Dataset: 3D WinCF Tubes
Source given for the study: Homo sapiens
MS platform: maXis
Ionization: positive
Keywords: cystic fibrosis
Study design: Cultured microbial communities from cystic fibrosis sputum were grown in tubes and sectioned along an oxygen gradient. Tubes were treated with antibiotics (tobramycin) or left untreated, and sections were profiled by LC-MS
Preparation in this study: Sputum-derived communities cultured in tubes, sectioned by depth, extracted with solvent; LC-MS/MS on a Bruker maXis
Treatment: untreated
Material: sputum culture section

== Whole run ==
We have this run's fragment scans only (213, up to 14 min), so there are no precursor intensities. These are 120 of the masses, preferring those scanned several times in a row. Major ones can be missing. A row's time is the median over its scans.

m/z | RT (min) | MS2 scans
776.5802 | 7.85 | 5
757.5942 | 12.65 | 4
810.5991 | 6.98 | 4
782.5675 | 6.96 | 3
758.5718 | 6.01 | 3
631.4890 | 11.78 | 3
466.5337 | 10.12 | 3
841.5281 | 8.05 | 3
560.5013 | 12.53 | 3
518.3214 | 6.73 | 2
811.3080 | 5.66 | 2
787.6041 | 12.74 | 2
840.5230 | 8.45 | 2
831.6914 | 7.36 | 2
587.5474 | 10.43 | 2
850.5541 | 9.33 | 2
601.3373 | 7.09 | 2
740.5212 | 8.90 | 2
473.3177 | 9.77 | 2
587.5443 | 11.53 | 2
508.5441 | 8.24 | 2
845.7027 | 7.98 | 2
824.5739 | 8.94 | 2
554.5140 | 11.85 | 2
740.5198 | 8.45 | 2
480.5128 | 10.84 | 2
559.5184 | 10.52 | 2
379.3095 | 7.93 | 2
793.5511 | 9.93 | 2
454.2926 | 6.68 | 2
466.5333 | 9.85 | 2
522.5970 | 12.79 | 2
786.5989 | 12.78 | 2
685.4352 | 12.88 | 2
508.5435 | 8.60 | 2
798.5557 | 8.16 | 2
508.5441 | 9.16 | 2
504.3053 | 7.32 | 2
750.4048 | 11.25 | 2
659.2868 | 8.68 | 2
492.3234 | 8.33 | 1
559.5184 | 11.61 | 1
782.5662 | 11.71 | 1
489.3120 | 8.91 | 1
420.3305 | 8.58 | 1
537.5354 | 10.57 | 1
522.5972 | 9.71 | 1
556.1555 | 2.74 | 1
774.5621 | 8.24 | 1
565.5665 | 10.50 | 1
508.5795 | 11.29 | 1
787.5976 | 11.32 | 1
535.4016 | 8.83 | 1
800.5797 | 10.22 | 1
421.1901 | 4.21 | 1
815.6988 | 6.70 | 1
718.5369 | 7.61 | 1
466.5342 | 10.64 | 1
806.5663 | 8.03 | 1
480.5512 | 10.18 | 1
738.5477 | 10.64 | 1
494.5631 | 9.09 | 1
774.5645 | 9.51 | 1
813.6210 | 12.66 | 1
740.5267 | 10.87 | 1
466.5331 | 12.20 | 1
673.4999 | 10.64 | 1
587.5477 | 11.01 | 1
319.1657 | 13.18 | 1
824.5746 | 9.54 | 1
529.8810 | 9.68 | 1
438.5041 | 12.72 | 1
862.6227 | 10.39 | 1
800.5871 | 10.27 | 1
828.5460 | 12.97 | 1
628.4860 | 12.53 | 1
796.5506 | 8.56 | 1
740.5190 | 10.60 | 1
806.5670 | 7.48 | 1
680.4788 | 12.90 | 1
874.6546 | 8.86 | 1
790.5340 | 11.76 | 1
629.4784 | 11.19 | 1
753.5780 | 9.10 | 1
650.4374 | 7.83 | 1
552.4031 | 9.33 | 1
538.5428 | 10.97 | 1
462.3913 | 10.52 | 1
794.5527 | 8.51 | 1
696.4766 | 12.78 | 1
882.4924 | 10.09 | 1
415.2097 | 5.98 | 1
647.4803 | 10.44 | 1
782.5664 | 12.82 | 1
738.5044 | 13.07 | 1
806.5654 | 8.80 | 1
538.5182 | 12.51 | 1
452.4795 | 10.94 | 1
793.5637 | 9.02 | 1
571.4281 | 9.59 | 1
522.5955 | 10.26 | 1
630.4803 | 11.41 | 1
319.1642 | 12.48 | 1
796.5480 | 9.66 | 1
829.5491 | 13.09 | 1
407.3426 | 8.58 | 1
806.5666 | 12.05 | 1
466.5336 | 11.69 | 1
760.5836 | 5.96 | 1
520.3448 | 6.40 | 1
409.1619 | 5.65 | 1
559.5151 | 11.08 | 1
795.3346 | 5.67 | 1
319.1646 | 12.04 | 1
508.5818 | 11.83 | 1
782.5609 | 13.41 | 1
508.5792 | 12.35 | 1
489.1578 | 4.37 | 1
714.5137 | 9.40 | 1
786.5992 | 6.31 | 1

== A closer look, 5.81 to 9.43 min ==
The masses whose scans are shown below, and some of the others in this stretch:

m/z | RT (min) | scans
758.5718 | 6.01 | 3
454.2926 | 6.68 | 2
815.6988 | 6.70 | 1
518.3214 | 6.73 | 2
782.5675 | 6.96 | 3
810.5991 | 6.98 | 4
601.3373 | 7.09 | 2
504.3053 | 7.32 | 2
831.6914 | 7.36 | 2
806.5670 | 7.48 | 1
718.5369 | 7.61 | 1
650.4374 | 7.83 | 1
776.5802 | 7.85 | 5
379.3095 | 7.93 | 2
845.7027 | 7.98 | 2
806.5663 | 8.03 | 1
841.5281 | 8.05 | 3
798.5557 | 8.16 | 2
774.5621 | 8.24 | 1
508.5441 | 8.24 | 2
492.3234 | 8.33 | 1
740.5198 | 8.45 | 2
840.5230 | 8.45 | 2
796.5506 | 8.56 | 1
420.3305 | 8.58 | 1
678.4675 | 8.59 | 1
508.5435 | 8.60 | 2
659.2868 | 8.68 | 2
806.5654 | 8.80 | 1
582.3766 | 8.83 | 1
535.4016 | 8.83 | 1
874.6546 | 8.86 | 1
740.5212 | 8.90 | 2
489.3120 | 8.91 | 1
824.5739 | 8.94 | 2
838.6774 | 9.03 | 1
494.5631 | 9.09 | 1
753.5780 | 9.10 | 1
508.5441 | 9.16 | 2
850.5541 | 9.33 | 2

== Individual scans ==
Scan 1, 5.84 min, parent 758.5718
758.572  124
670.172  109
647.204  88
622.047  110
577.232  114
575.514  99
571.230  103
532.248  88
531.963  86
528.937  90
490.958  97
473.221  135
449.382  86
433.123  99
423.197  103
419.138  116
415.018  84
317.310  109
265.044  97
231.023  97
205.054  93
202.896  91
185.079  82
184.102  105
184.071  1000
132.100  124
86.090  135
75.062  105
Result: Level 3: PC 34:2 | C42H80NO8P | [M+H]+.

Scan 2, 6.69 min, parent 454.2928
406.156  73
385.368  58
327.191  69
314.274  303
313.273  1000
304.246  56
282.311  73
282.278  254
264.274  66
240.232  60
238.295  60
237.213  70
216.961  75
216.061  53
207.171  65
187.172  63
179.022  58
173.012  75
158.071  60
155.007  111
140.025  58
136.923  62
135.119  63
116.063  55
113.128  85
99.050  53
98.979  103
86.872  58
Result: [M+H]+ of LPE 16:0, C21H44NO7P (rule-based lipid annotation).
Peaks: 216.061 = C5H15NO6P+; 240.232 = C15H30NO+; 282.278 = C18H36NO+ (loss of C3H9O6P); 304.246 = C16H34NO4+ (loss of C5H11O3P); 313.273 = C19H37O3+ (loss of C2H8NO4P); 327.191 = C14H32O6P+ (loss of C7H13NO)

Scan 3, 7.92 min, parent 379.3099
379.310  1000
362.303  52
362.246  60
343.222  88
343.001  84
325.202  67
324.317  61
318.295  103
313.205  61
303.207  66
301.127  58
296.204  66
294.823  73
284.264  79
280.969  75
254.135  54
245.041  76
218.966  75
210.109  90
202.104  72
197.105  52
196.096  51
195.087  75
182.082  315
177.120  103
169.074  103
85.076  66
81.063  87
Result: Tentative composition C24H40N2Na+. This scan alone may not settle the call.

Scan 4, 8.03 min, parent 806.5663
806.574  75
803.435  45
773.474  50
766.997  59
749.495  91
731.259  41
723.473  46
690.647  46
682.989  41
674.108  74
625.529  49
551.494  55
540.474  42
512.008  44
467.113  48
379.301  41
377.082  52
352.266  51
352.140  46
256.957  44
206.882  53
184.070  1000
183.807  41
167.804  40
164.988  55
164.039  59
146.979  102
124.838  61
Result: Composition C46H81NO8P+; not identified further.

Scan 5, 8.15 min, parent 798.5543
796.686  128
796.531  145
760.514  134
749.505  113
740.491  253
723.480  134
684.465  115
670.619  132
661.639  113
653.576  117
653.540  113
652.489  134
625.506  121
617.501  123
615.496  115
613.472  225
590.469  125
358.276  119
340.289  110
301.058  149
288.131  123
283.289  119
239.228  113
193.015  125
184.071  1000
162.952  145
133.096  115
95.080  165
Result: Tentative composition C40H81NO12P+. The call may need more than this one scan. Estimated probability 0.61.
Peaks: 615.496 = C39H67O5+; 625.506 = C37H69O7+; 652.489 = C34H71NO8P+ (loss of C6H10O4); 653.540 = C36H78O7P+ (loss of C4H3NO5); 723.480 = C37H72O11P+ (loss of C3H9NO)

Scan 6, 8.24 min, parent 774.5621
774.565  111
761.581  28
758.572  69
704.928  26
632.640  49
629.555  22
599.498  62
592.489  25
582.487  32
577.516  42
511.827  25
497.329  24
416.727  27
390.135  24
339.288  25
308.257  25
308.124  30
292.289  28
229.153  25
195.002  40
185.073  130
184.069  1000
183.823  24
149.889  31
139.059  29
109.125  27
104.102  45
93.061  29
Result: Tentative composition C42H81NO9P+.

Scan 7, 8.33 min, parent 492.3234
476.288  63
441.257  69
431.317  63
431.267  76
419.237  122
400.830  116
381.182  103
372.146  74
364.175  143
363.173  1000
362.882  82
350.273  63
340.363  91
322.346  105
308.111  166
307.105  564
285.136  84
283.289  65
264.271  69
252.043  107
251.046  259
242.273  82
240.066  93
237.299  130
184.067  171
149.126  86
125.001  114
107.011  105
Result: Tentative composition C28H47NO4P+. This ion alone may not settle the call.

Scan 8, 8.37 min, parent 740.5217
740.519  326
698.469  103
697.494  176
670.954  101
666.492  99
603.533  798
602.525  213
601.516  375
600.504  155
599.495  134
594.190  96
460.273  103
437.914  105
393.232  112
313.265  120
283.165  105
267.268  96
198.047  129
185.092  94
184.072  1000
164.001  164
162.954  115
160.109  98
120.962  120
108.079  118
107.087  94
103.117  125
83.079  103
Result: Composition C41H75NO8P+; not identified further. Estimated probability 0.91. Likely class: Glycerophospholipids.
Peaks: 108.079 = C7H10N+; 185.092 = C6H18O4P+; 267.268 = C18H35O+; 283.165 = C12H28O5P+; 601.516 = C39H69O4+ (loss of C2H6NO4P); 603.533 = C39H71O4+ (loss of C2H4NO4P); 698.469 = C38H69NO8P+ (loss of C3H6); 740.519 = C41H75NO8P+ precursor

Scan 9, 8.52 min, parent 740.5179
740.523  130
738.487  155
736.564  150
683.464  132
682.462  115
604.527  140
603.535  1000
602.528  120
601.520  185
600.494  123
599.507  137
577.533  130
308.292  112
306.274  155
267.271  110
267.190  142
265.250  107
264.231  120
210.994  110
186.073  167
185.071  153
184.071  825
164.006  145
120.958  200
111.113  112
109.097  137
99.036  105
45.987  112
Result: Tentative composition C41H75NO8P+. Estimated probability 0.74. Likely class: Glycerophospholipids.
Peaks: 264.231 = C17H30NO+; 265.250 = C18H33O+; 308.292 = C20H38NO+; 600.494 = C38H66NO4+ (loss of C3H9O4P); 601.520 = C39H69O4+ (loss of C2H6NO4P); 603.535 = C39H71O4+ (loss of C2H4NO4P); 604.527 = C38H70NO4+ (loss of C3H5O4P); 683.464 = C38H68O8P+ (loss of C3H7N); 740.523 = C41H75NO8P+ precursor

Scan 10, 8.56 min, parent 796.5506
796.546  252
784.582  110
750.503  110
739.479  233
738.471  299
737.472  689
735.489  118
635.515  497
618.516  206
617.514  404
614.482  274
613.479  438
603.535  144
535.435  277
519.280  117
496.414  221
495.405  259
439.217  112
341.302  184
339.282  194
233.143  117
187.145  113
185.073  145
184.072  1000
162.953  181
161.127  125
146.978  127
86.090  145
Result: A weak lead: PC 36:5;O, C44H78NO9P, [M+H]+. This scan alone may not settle the call. Estimated probability 0.68.
Peaks: 341.302 = C21H41O3+; 495.405 = C30H55O5+; 535.435 = C33H59O5+; 603.535 = C39H71O4+ (loss of C5H8NO5P); 635.515 = C39H72O4P+ (loss of C5H7NO5); 735.489 = C42H72O8P+ (loss of C2H7NO); 737.472 = C41H70O9P+ (loss of C3H9N); 738.471 = C40H69NO9P+ (loss of C4H10); 750.503 = C42H73NO8P+ (loss of C2H6O); 796.546 = C44H79NO9P+ precursor

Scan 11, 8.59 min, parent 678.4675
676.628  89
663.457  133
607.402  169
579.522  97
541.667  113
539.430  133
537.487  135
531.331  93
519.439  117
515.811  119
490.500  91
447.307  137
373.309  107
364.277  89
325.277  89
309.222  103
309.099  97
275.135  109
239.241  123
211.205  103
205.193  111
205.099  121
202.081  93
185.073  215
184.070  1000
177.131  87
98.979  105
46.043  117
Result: Tentative composition C35H69NO9P+. This scan alone may not settle the call.

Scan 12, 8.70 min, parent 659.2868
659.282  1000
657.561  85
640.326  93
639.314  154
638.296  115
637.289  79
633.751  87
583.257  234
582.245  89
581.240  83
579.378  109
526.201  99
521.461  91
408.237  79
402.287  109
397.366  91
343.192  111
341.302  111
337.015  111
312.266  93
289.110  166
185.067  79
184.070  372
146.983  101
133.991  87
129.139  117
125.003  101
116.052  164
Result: Neutral losses: C6H6 to 581.240.

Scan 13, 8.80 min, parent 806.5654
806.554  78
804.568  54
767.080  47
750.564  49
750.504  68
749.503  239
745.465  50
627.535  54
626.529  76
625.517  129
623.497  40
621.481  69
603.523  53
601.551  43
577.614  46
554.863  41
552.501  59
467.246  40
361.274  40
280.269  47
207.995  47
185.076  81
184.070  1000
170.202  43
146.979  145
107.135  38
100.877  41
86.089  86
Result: Tentative composition C46H81NO8P+.

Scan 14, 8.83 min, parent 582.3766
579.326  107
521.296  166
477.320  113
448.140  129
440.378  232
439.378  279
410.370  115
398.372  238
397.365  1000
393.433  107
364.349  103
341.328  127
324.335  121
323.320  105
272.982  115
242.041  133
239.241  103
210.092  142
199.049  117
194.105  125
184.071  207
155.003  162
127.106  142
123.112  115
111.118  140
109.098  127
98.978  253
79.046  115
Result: Tentative composition C28H57NO9P+. Estimated probability 0.57. Likely class: Glycerophospholipids.
Peaks: 111.118 = C8H15+; 210.092 = C14H12NO+; 242.041 = C6H13NO7P+; 397.365 = C25H49O3+ (loss of C3H8NO6P); 439.378 = C27H51O4+ (loss of CH6NO5P); 477.320 = C28H45O6+

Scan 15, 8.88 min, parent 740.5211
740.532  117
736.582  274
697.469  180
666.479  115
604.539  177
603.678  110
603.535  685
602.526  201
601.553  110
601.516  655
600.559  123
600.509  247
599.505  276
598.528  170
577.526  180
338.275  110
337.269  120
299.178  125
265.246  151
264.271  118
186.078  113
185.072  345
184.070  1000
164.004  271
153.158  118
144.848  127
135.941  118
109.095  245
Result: Tentative composition C41H75NO8P+.

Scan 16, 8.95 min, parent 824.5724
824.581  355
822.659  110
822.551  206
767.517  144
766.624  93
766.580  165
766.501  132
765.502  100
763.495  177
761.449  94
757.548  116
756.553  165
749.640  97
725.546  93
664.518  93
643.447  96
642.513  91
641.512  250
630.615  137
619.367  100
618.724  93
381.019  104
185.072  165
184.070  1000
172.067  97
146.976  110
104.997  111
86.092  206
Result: Tentative composition C46H83NO9P+. This scan alone may not settle the call.

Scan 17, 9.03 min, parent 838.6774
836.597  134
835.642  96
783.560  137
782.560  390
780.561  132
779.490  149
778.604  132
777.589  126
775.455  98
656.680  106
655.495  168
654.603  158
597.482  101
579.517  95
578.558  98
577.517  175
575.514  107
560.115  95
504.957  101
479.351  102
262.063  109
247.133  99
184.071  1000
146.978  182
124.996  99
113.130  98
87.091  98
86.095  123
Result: No annotation.

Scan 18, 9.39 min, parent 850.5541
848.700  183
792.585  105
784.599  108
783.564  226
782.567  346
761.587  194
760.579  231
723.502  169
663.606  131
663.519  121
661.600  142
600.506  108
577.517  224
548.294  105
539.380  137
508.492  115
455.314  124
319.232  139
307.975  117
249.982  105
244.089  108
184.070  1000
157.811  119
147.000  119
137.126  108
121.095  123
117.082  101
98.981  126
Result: Tentative composition C45H82NNaO10P+. This ion alone may not settle the call. Estimated probability 0.55.
Peaks: 663.606 = C44H80NaO2+ (loss of CH2NO8P)

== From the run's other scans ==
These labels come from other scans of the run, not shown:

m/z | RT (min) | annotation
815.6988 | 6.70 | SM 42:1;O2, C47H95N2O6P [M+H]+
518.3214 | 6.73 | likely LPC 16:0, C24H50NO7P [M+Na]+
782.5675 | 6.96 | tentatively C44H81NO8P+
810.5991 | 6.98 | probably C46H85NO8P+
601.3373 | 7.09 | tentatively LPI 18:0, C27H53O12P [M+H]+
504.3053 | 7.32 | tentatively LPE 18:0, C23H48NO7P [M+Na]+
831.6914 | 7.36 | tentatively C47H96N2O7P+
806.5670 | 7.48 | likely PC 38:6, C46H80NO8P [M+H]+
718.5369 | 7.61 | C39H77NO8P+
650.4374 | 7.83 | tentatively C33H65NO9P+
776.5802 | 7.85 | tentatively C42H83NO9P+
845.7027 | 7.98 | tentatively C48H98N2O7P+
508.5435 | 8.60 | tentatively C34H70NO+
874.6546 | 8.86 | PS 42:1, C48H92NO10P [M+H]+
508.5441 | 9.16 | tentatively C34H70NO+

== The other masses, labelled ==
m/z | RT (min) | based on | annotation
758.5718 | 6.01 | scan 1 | PC 34:2, C42H80NO8P [M+H]+
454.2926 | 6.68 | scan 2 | LPE 16:0, C21H44NO7P [M+H]+
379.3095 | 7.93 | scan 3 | tentatively C24H40N2Na+
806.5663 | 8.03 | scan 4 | probably C46H81NO8P+
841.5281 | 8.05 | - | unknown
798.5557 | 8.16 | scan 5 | tentatively C40H81NO12P+
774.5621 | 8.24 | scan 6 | tentatively C42H81NO9P+
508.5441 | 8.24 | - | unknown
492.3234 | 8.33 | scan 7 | tentatively C28H47NO4P+
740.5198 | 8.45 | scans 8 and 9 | C41H75NO8P+
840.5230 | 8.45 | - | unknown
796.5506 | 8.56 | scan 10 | tentatively PC 36:5;O, C44H78NO9P [M+H]+
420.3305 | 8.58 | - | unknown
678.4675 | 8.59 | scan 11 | tentatively C35H69NO9P+
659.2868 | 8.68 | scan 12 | unknown
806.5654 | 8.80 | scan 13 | tentatively C46H81NO8P+
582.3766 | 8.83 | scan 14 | tentatively C28H57NO9P+
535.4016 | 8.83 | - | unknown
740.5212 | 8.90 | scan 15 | tentatively C41H75NO8P+
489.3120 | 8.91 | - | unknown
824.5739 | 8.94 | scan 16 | tentatively C46H83NO9P+
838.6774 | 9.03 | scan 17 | unknown
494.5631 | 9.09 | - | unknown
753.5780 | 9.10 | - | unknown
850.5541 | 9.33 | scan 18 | tentatively C45H82NNaO10P+